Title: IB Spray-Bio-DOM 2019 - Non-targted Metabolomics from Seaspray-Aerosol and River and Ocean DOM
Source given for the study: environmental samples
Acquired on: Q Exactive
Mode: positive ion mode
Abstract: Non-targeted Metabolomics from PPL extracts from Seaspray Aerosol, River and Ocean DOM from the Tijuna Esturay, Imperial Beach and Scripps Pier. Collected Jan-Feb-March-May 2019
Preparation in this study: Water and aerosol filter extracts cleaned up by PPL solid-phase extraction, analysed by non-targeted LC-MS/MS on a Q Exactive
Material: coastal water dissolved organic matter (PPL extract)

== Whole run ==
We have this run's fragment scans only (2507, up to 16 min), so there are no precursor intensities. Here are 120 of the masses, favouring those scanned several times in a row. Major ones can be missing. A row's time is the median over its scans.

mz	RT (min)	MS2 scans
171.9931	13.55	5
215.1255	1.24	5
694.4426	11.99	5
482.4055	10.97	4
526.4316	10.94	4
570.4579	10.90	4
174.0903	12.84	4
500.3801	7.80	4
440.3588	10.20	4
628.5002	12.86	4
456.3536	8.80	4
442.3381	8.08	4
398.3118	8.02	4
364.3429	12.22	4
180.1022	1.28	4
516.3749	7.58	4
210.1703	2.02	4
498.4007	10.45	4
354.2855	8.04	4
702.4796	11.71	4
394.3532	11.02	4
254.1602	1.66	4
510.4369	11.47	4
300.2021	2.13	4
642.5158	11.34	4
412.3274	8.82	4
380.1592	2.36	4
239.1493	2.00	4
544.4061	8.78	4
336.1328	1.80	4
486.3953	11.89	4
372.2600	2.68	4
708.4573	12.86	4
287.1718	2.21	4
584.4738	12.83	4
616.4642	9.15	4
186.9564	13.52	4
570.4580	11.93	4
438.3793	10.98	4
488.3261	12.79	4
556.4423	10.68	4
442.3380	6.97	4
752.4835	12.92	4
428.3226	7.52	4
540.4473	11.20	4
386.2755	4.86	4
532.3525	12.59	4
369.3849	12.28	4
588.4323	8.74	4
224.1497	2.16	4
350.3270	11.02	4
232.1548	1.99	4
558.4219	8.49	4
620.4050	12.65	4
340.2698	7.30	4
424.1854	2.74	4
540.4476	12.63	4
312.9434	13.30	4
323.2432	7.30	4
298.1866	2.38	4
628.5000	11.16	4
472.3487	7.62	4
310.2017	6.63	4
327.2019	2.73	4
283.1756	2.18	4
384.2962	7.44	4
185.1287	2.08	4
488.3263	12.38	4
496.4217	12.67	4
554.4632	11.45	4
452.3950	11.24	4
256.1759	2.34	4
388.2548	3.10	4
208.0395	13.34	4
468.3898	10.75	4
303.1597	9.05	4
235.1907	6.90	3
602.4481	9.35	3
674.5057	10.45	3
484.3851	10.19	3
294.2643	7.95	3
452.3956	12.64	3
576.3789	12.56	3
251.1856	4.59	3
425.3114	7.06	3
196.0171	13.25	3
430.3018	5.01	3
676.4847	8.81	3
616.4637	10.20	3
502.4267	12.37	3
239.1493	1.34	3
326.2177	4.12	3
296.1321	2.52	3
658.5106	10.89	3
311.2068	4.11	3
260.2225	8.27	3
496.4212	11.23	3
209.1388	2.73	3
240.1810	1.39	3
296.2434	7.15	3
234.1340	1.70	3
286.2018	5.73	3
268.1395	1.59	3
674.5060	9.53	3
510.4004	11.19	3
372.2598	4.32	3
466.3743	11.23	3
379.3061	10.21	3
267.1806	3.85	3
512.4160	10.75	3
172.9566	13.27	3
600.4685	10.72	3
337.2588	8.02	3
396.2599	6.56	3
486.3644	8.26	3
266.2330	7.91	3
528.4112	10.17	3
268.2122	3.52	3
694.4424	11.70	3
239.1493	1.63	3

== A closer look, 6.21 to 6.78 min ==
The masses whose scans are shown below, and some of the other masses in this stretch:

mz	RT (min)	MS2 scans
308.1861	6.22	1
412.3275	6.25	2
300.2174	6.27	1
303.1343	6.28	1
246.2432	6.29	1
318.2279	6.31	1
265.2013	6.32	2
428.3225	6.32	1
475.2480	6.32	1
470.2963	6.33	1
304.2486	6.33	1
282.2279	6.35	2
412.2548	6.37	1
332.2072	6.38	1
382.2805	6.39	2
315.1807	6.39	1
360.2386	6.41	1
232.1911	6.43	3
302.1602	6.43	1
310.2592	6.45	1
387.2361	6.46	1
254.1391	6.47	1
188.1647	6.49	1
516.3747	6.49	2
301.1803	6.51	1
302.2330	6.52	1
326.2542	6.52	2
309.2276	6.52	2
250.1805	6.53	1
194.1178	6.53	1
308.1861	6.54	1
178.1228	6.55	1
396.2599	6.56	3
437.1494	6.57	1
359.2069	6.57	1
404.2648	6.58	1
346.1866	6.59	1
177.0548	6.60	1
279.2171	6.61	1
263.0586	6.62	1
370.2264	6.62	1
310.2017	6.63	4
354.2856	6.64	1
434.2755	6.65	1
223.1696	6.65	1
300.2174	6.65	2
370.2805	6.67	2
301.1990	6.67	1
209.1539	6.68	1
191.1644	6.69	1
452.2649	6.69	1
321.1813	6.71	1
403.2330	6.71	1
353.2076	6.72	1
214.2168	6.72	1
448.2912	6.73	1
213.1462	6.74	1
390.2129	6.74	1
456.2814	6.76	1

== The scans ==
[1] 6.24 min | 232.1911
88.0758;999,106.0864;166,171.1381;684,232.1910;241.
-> Ion formula C12H26NO3+; adduct and structure open. Likely class: Fatty Acyls.
Peak assignments: 88.0758 C4H10NO+ | 106.0864 C4H12NO2+ | 171.1381 C10H19O2+ loss of C2H7NO | 232.1910 precursor

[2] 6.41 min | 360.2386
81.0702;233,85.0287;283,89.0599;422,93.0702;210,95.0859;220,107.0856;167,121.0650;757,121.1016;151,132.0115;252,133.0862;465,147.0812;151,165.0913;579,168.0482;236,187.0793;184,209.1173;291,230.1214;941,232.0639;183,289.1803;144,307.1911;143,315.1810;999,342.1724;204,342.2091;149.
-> Best ion formula, uncertain: C18H34NO6+.
Peak assignments: 81.0702 C6H9+ | 85.0287 C4H5O2+ | 89.0599 C4H9O2+ | 93.0702 C7H9+ | 95.0859 C7H11+ | 107.0856 C8H11+ | 121.0650 C8H9O+ | 121.1016 C9H13+ | 147.0812 C10H11O+ | 165.0913 C10H13O2+ | 289.1803 C18H25O3+ | 307.1911 C18H27O4+ loss of 2 H2O + NH3 | 315.1810 C16H27O6+ loss of C2H7N

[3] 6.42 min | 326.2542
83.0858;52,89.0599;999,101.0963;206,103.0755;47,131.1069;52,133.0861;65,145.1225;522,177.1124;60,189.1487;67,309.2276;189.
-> Likely formula C15H32O6 ([M+NH4]+, ion C15H36NO6+). Likely class: Organooxygen compounds.
Chance of each structure for C15H32O6 [M+NH4]+: CCCCOCCOCCOCCOCCOCCCO (in silico), p=0.09 | CCCCOCCOCCOCCOCCOCC(C)O (in silico), p=0.03 | something else, p=0.88
Peak assignments: 83.0858 C6H11+ | 89.0599 C4H9O2+ | 101.0963 C6H13O+ | 103.0755 C5H11O2+ | 131.1069 C7H15O2+ | 145.1225 C8H17O2+ | 177.1124 C8H17O4+ | 309.2276 C15H33O6+ loss of NH3

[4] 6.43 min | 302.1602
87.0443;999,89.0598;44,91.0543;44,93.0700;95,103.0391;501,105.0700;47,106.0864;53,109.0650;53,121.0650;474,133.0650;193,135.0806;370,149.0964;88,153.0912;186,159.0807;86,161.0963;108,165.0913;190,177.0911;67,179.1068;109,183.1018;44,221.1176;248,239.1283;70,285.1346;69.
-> Ion formula C14H24NO6+; adduct and structure open.
Peak assignments: 87.0443 C4H7O2+ | 89.0598 C4H9O2+ | 91.0543 C7H7+ | 93.0700 C7H9+ | 103.0391 C4H7O3+ | 105.0700 C8H9+ | 109.0650 C7H9O+ | 121.0650 C8H9O+ | 133.0650 C9H9O+ | 135.0806 C9H11O+ | 149.0964 C10H13O+ | 153.0912 C9H13O2+ | 159.0807 C11H11O+ | 161.0963 C11H13O+ | 165.0913 C10H13O2+ | 177.0911 C11H13O2+ | 179.1068 C11H15O2+ | 183.1018 C10H15O3+ | 221.1176 C13H17O3+ | 239.1283 C13H19O4+ loss of CH5NO2 | 285.1346 C14H21O6+ loss of NH3

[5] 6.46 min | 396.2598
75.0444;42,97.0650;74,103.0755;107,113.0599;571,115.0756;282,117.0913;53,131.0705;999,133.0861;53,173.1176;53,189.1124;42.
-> Best ion formula, uncertain: C18H38NO8+.
Peak assignments: 75.0444 C3H7O2+ | 97.0650 C6H9O+ | 103.0755 C5H11O2+ | 113.0599 C6H9O2+ | 115.0756 C6H11O2+ | 117.0913 C6H13O2+ | 131.0705 C6H11O3+ | 173.1176 C9H17O3+ | 189.1124 C9H17O4+

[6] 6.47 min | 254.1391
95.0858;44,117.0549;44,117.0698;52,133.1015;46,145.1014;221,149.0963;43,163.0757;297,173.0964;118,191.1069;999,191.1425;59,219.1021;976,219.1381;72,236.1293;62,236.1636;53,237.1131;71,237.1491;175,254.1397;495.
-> Ion formula C13H20NO4+; adduct and structure open.
Peak assignments: 95.0858 C7H11+ | 117.0549 C5H9O3+ | 117.0698 C9H9+ | 145.1014 C11H13+ | 149.0963 C10H13O+ | 163.0757 C10H11O2+ loss of C3H9NO2 | 173.0964 C12H13O+ | 191.1069 C12H15O2+ loss of CH5NO2 | 219.1021 C13H15O3+ loss of H2O + NH3 | 236.1293 C13H18NO3+ loss of H2O | 237.1131 C13H17O4+ loss of NH3 | 254.1397 precursor

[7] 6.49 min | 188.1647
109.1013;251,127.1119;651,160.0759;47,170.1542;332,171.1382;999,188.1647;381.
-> Ion formula C10H22NO2+; adduct and structure open.
Peak assignments: 109.1013 C8H13+ | 127.1119 C8H15O+ loss of C2H7NO | 170.1542 C10H20NO+ loss of H2O | 171.1382 C10H19O2+ loss of NH3 | 188.1647 precursor

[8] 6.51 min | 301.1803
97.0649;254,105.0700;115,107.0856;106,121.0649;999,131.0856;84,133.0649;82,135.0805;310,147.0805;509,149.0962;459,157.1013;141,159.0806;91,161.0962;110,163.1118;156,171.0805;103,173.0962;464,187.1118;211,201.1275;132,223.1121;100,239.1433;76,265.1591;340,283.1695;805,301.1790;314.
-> Likely formula C19H24O3 ([M+H]+, ion C19H25O3+). Likely class: Steroids and steroid derivatives.
Chance of each structure for C19H24O3 [M+H]+: CC12C=CC(=O)C=C1CCC1C2C(O)CC2(C)C(=O)CCC12, p=0.15 | CC12C=CC(=O)CC1=CC(O)C1C2CCC2(C)C(=O)CCC12, p=0.04 | CC12C=CC(=O)C=C1CCC1C2CC(O)C2(C)C(=O)CCC12, p=0.03 | 14-Hydroxyandrosta-1,4-diene-3,17-dione, CC12C=CC(=O)C=C1CCC1C2CCC2(C)C(=O)CCC12O, p=0.03 | something else, p=0.75
Peak assignments: 97.0649 C6H9O+ | 105.0700 C8H9+ | 107.0856 C8H11+ | 121.0649 C8H9O+ | 131.0856 C10H11+ | 133.0649 C9H9O+ | 135.0805 C9H11O+ | 147.0805 C10H11O+ | 149.0962 C10H13O+ | 157.1013 C12H13+ | 159.0806 C11H11O+ | 161.0962 C11H13O+ | 163.1118 C11H15O+ | 171.0805 C12H11O+ | 173.0962 C12H13O+ | 187.1118 C13H15O+ | 201.1275 C14H17O+ | 223.1121 C16H15O+ | 239.1433 C17H19O+ loss of C2H6O2 | 265.1591 C19H21O+ loss of 2 H2O | 283.1695 C19H23O2+ loss of H2O | 301.1790 precursor

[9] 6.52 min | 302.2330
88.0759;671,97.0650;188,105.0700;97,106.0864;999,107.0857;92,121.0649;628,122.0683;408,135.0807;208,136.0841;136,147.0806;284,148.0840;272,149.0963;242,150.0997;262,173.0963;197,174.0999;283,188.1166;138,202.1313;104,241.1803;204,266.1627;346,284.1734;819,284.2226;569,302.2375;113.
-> Ion formula C16H32NO4+; adduct and structure open.
Peak assignments: 88.0759 C4H10NO+ | 97.0650 C6H9O+ | 105.0700 C8H9+ | 106.0864 C4H12NO2+ | 107.0857 C8H11+ | 121.0649 C8H9O+ | 135.0807 C9H11O+ | 147.0806 C10H11O+ | 149.0963 C10H13O+ | 241.1803 C14H25O3+ loss of C2H7NO | 284.2226 C16H30NO3+ loss of H2O

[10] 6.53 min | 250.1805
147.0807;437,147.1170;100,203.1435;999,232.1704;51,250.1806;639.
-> Ion formula C15H24NO2+; adduct and structure open.
Peak assignments: 147.0807 C10H11O+ | 147.1170 C11H15+ | 203.1435 C14H19O+ loss of CH5NO | 232.1704 C15H22NO+ loss of H2O | 250.1806 precursor

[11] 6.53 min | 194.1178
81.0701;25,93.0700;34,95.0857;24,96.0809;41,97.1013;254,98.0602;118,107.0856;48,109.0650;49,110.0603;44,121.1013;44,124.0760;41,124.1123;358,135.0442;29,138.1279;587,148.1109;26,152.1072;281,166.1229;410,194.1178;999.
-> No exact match. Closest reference: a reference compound, CC1(C)C2CCC1(C(=O)O)C(=O)C2 ([M+H-H2O]+ 165.0910), shifted by +29.0265 (+CH3N). 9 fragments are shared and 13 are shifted. Ion formula C11H16NO2+. The formula is firmer than the structure.
Peak assignments: 81.0701 C6H9+ | 93.0700 C7H9+ | 95.0857 C7H11+ loss of C4H5NO2 | 96.0809 C6H10N+ loss of C5H6O2 | 97.1013 C7H13+ loss of C4H3NO2 | 98.0602 C5H8NO+ loss of C6H8O | 107.0856 C8H11+ loss of C3H5NO2 | 109.0650 C7H9O+ loss of C4H7NO | 110.0603 C6H8NO+ loss of C5H8O | 121.1013 C9H13+ loss of C2H3NO2 | 124.0760 C7H10NO+ loss of C4H6O | 124.1123 C8H14N+ loss of C3H2O2 | 138.1279 C9H16N+ loss of C2O2 | 152.1072 C9H14NO+ loss of C2H2O | 166.1229 C10H16NO+ loss of CO | 194.1178 precursor

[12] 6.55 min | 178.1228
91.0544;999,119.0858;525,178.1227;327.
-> Ion formula C11H16NO+; adduct and structure open.
Peak assignments: 91.0544 C7H7+ loss of C4H9NO | 119.0858 C9H11+ loss of C2H5NO | 178.1227 precursor

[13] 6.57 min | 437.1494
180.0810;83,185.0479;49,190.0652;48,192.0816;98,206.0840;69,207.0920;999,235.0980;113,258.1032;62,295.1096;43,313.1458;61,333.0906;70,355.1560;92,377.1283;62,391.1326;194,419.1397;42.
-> Tentative: Losartan carboxylic acid (C22H21ClN6O2, [M+H]+), CCCCc1nc(Cl)c(C(=O)O)n1Cc1ccc(-c2ccccc2-c2nn[nH]n2)cc1, or a close isomer. Compound class: Benzene and substituted derivatives.
Peak assignments: 180.0810 C13H10N+ | 185.0479 C8H10ClN2O+ | 190.0652 C14H8N+ | 192.0816 C14H10N+ | 207.0920 C14H11N2+ | 235.0980 C14H11N4+ | 258.1032 C17H12N3+ | 313.1458 C20H17N4+ | 333.0906 C19H14ClN4+ | 355.1560 C22H19N4O+ loss of H3ClN2O | 377.1283 C20H18ClN6+ loss of C2H4O2 | 419.1397 C22H20ClN6O+ loss of H2O

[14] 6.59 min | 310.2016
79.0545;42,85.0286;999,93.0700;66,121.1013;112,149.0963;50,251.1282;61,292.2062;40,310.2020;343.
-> acylcarnitine; CAR 10:3; C17H27NO4; [M+H]+.
Peak assignments: 79.0545 C6H7+ | 85.0286 C4H5O2+ | 93.0700 C7H9+ | 121.1013 C9H13+ | 149.0963 C10H13O+ | 251.1282 C14H19O4+ loss of C3H9N | 310.2020 precursor

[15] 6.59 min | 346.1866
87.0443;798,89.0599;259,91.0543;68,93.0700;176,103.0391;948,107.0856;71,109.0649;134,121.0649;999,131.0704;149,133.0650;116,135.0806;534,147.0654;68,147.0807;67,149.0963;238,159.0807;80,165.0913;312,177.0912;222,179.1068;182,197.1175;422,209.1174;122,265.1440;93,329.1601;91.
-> Tentatively O=C(O)COCCOCCOCCOCCOc1ccccc1 or a related isomer (C16H24O7, [M+NH4]+).
Chance of each structure for C16H24O7 [M+NH4]+: O=C(O)COCCOCCOCCOCCOc1ccccc1, p=0.22 | something else, p=0.78
Peak assignments: 87.0443 C4H7O2+ | 89.0599 C4H9O2+ | 91.0543 C7H7+ | 93.0700 C7H9+ | 103.0391 C4H7O3+ | 107.0856 C8H11+ | 109.0649 C7H9O+ | 121.0649 C8H9O+ | 131.0704 C6H11O3+ | 133.0650 C9H9O+ | 135.0806 C9H11O+ | 147.0654 C6H11O4+ | 147.0807 C10H11O+ | 149.0963 C10H13O+ | 159.0807 C11H11O+ | 165.0913 C10H13O2+ | 177.0912 C11H13O2+ | 179.1068 C11H15O2+ | 197.1175 C11H17O3+ | 209.1174 C12H17O3+ | 265.1440 C15H21O4+ | 329.1601 C16H25O7+ loss of NH3

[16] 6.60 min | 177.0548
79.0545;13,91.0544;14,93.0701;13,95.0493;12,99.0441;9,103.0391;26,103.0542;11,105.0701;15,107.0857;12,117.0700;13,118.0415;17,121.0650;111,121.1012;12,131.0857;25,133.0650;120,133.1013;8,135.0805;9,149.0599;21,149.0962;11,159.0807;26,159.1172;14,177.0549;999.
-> Likely formula C10H8O3 ([M+H]+, ion C10H9O3+).
Chance of each structure for C10H8O3 [M+H]+: herniarin, COc1ccc2ccc(=O)oc2c1, p=0.06 | 6-methoxycoumarin, COc1ccc2oc(=O)ccc2c1, p=0.05 | something else, p=0.89
Peak assignments: 79.0545 C6H7+ loss of C4H2O3 | 91.0544 C7H7+ loss of C3H2O3 | 93.0701 C7H9+ loss of C3O3 | 95.0493 C6H7O+ loss of C4H2O2 | 103.0542 C8H7+ loss of C2H2O3 | 105.0701 C8H9+ loss of C2O3 | 118.0415 C8H6O+• | 121.0650 C8H9O+ loss of C2O2 | 133.0650 C9H9O+ loss of CO2 | 149.0599 C9H9O2+ loss of CO | 177.0549 precursor

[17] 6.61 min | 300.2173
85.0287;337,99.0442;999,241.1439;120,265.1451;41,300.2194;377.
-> Ion formula C16H30NO4+; adduct and structure open.
Peak assignments: 85.0287 C4H5O2+ | 99.0442 C5H7O2+ | 241.1439 C13H21O4+ loss of C3H9N | 300.2194 precursor

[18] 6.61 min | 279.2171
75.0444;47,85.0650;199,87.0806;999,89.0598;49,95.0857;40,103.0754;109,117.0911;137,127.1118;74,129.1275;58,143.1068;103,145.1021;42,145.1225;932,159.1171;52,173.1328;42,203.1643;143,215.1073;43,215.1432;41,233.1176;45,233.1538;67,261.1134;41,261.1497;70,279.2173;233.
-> Tentatively CCOCC(C)OCC(C)OCC(C)OCC(C)O or a related isomer (C14H30O5, [M+H]+). Likely class: Organooxygen compounds.
Chance of each structure for C14H30O5 [M+H]+: CCOCC(C)OCC(C)OCC(C)OCC(C)O, p=0.37 | 2-[2-[2-(2-ethoxypropoxy)propoxy]propoxy]propan-1-ol, CCOC(C)COC(C)COC(C)COC(C)CO, p=0.11 | something else, p=0.52
Peak assignments: 75.0444 C3H7O2+ | 85.0650 C5H9O+ | 87.0806 C5H11O+ | 89.0598 C4H9O2+ | 95.0857 C7H11+ | 103.0754 C5H11O2+ | 117.0911 C6H13O2+ | 127.1118 C8H15O+ | 129.1275 C8H17O+ | 143.1068 C8H15O2+ | 145.1021 C11H13+ | 145.1225 C8H17O2+ | 203.1643 C11H23O3+ loss of C3H8O2 | 279.2173 precursor

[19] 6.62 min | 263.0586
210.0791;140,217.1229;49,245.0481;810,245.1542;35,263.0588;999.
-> [M+H]+ of C13H11ClN2O2: Clonixin, Cc1c(Cl)cccc1Nc1ncccc1C(=O)O, or an isomer much like it.
Chance of each structure for C13H11ClN2O2 [M+H]+: Clonixin, Cc1c(Cl)cccc1Nc1ncccc1C(=O)O, p=0.50 | something else, p=0.50
Peak assignments: 210.0791 C13H10N2O+• | 245.0481 C13H10ClN2O+ loss of H2O | 263.0588 precursor

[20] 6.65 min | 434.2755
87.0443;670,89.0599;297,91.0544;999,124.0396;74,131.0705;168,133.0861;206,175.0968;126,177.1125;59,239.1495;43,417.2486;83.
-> [M+NH4]+ of C21H36O8, probably OCCOCCOCCOCCOCCOCCOCCOCc1ccccc1. Likely class: Benzene and substituted derivatives.
Chance of each structure for C21H36O8 [M+NH4]+: OCCOCCOCCOCCOCCOCCOCCOCc1ccccc1, p=0.74 | something else, p=0.26
Peak assignments: 87.0443 C4H7O2+ | 89.0599 C4H9O2+ | 91.0544 C7H7+ benzyl/tropylium | 131.0705 C6H11O3+ | 175.0968 C8H15O4+ | 177.1125 C8H17O4+ | 239.1495 C10H23O6+ | 417.2486 C21H37O8+ loss of NH3

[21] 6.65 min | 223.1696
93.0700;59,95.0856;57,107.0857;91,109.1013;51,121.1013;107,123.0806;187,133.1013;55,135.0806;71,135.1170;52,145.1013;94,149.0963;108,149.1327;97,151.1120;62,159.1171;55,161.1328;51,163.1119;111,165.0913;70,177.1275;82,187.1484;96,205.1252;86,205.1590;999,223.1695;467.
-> Likely formula C14H22O2 ([M+H]+, ion C14H23O2+).
Peak assignments: 93.0700 C7H9+ | 95.0856 C7H11+ | 107.0857 C8H11+ | 109.1013 C8H13+ | 121.1013 C9H13+ | 123.0806 C8H11O+ | 135.0806 C9H11O+ loss of C5H12O | 135.1170 C10H15+ loss of C4H8O2 | 145.1013 C11H13+ | 149.0963 C10H13O+ loss of C4H10O | 149.1327 C11H17+ loss of C3H6O2 | 151.1120 C10H15O+ loss of C4H8O | 159.1171 C12H15+ | 161.1328 C12H17+ loss of C2H6O2 | 163.1119 C11H15O+ loss of C3H8O | 165.0913 C10H13O2+ loss of C4H10 | 177.1275 C12H17O+ loss of C2H6O | 187.1484 C14H19+ loss of 2 H2O | 205.1590 C14H21O+ loss of H2O | 223.1695 precursor

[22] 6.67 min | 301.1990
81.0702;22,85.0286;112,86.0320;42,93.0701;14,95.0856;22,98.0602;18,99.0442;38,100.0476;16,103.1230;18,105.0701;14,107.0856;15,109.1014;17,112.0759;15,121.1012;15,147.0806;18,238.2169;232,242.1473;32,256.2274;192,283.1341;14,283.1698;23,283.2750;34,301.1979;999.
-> Elutes with scan 18, and together they fit one molecule, C14H30O5, as [M+H]+ there and [M+Na]+ here. That would make the ion C14H30NaO5+.

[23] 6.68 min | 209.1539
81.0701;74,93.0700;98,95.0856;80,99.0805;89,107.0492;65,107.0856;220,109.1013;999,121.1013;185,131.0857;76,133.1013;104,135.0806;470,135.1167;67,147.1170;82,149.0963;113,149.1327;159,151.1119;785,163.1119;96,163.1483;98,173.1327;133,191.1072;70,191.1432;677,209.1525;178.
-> Ion formula C13H21O2+; adduct and structure open.
Peak assignments: 81.0701 C6H9+ | 93.0700 C7H9+ | 95.0856 C7H11+ | 99.0805 C6H11O+ | 107.0492 C7H7O+ | 107.0856 C8H11+ | 109.1013 C8H13+ | 121.1013 C9H13+ loss of C4H8O2 | 131.0857 C10H11+ | 135.0806 C9H11O+ loss of C4H10O | 135.1167 C10H15+ loss of C3H6O2 | 147.1170 C11H15+ loss of C2H6O2 | 149.0963 C10H13O+ loss of C3H8O | 149.1327 C11H17+ loss of C2H4O2 | 151.1119 C10H15O+ loss of C3H6O | 163.1119 C11H15O+ loss of C2H6O | 163.1483 C12H19+ loss of CH2O2 | 173.1327 C13H17+ loss of 2 H2O | 191.1432 C13H19O+ loss of H2O | 209.1525 precursor

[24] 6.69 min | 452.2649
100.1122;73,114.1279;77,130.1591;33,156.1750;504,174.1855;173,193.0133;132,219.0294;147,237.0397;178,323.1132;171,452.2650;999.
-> Best ion formula, uncertain: C24H38NO7+.
Peak assignments: 100.1122 C6H14N+ | 114.1279 C7H16N+ | 130.1591 C8H20N+ | 156.1750 C10H22N+ | 174.1855 C10H24NO+ | 193.0133 C9H5O5+ | 219.0294 C11H7O5+ | 237.0397 C11H9O6+ | 323.1132 C16H19O7+ | 452.2650 precursor

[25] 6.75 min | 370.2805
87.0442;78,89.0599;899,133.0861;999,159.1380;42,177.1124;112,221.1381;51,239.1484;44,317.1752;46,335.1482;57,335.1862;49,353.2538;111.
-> Likely formula C17H36O7 ([M+NH4]+, ion C17H40NO7+). Likely class: Organooxygen compounds.
Chance of each structure for C17H36O7 [M+NH4]+: CCCCOCCCOCCOCCOCCOCCOCCO (in silico), p=0.09 | CCCCOCC(C)OCCOCCOCCOCCOCCO (in silico), p=0.07 | something else, p=0.84
Peak assignments: 87.0442 C4H7O2+ | 89.0599 C4H9O2+ | 159.1380 C9H19O2+ | 177.1124 C8H17O4+ | 239.1484 C10H23O6+ | 353.2538 C17H37O7+ loss of NH3

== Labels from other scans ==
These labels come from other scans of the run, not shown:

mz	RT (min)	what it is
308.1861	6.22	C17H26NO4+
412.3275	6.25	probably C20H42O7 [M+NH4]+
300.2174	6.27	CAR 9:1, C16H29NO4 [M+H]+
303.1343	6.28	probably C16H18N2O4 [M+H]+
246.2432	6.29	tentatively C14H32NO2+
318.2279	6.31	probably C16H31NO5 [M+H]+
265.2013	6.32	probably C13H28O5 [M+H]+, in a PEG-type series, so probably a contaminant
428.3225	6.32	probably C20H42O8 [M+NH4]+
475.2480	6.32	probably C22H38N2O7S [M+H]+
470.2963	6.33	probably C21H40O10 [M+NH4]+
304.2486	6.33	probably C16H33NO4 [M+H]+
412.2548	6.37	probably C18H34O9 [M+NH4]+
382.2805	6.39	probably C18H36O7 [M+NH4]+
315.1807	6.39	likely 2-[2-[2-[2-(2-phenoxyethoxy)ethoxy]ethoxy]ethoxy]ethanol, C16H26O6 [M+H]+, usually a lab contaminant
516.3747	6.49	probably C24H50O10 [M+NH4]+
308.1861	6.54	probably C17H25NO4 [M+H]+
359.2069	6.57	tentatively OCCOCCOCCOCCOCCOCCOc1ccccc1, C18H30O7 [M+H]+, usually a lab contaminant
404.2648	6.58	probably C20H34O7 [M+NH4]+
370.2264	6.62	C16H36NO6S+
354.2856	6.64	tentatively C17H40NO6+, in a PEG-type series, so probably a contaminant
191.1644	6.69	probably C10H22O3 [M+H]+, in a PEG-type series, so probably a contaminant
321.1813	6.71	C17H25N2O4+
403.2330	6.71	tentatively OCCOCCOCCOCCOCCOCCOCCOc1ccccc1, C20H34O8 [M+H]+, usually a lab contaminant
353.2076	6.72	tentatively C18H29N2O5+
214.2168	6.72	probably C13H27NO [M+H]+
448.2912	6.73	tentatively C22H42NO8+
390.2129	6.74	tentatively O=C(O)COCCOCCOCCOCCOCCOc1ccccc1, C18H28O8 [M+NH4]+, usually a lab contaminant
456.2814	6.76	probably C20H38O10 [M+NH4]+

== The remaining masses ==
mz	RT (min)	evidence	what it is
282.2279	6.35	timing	probably [M+NH4]+ of the molecule that gives 265.2013 (C13H28O5), in a PEG-type series, so probably a contaminant
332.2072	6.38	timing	probably [M+NH4]+ of the molecule that gives 315.1807 (C16H26O6), usually a lab contaminant
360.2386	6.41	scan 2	tentatively C18H34NO6+
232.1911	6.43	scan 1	C12H26NO3+
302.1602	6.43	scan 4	C14H24NO6+, in a PEG-type series, so probably a contaminant
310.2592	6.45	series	probably a PEG-type polymer or detergent, in a series with steps of C2H4O
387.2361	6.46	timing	probably [M+Na]+ of the molecule that gives 382.2805 (C18H36O7)
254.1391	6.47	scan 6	C13H20NO4+
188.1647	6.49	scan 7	C10H22NO2+
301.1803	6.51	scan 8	probably C19H24O3 [M+H]+
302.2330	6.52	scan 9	C16H32NO4+
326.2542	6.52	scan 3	probably C15H32O6 [M+NH4]+, in a PEG-type series, so probably a contaminant
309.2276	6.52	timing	probably [M+H]+ of the molecule that gives 326.2542 (C15H32O6), in a PEG-type series, so probably a contaminant
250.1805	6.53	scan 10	C15H24NO2+
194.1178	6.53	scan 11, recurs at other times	C11H16NO2+ (perhaps background, or a peak's tail)
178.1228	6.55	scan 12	C11H16NO+
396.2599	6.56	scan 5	tentatively C18H38NO8+
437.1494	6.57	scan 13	tentatively Losartan carboxylic acid or an isomer, C22H21ClN6O2 [M+H]+
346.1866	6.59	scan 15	tentatively O=C(O)COCCOCCOCCOCCOc1ccccc1 or an isomer, C16H24O7 [M+NH4]+, usually a lab contaminant
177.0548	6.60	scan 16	probably C10H8O3 [M+H]+
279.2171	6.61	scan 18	tentatively CCOCC(C)OCC(C)OCC(C)OCC(C)O or an isomer, C14H30O5 [M+H]+, usually a lab contaminant
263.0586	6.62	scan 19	Clonixin or an isomer, C13H11ClN2O2 [M+H]+
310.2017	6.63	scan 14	CAR 10:3, C17H27NO4 [M+H]+
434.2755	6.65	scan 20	likely OCCOCCOCCOCCOCCOCCOCCOCc1ccccc1, C21H36O8 [M+NH4]+, usually a lab contaminant
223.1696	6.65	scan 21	probably C14H22O2 [M+H]+
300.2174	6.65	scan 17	C16H30NO4+
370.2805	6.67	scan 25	probably C17H36O7 [M+NH4]+, in a PEG-type series, so probably a contaminant
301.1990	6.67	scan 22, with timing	probably [M+Na]+ of the molecule that gives 279.2171 (tentatively CCOCC(C)OCC(C)OCC(C)OCC(C)O or an isomer), usually a lab contaminant
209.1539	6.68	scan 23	C13H21O2+
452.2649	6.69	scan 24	tentatively C24H38NO7+
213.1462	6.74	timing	probably [M+Na]+ of the molecule that gives 191.1644 (C10H22O3), in a PEG-type series, so probably a contaminant

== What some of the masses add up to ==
- At 6.32 min, 2 masses probably come from one molecule, C13H28O5, in a PEG-type series, so probably a contaminant: 265.2013 [M+H]+ and 282.2279 [M+NH4]+.
- At 6.39 min, 2 masses probably come from one molecule, C18H36O7: 382.2805 [M+NH4]+ and 387.2361 [M+Na]+.
- At 6.39 min, 2 masses probably come from one molecule, likely 2-[2-[2-[2-(2-phenoxyethoxy)ethoxy]ethoxy]ethoxy]ethanol (C16H26O6), usually a lab contaminant: 315.1807 [M+H]+ and 332.2072 [M+NH4]+.
- At 6.52 min, 2 masses probably come from one molecule, C15H32O6, in a PEG-type series, so probably a contaminant: 326.2542 [M+NH4]+ and 309.2276 [M+H]+.
- At 6.61 min, 2 masses probably come from one molecule, tentatively CCOCC(C)OCC(C)OCC(C)OCC(C)O or an isomer (C14H30O5), usually a lab contaminant: 279.2171 [M+H]+ and 301.1990 [M+Na]+.
- At 6.69 min, 2 masses probably come from one molecule, C10H22O3, in a PEG-type series, so probably a contaminant: 191.1644 [M+H]+ and 213.1462 [M+Na]+.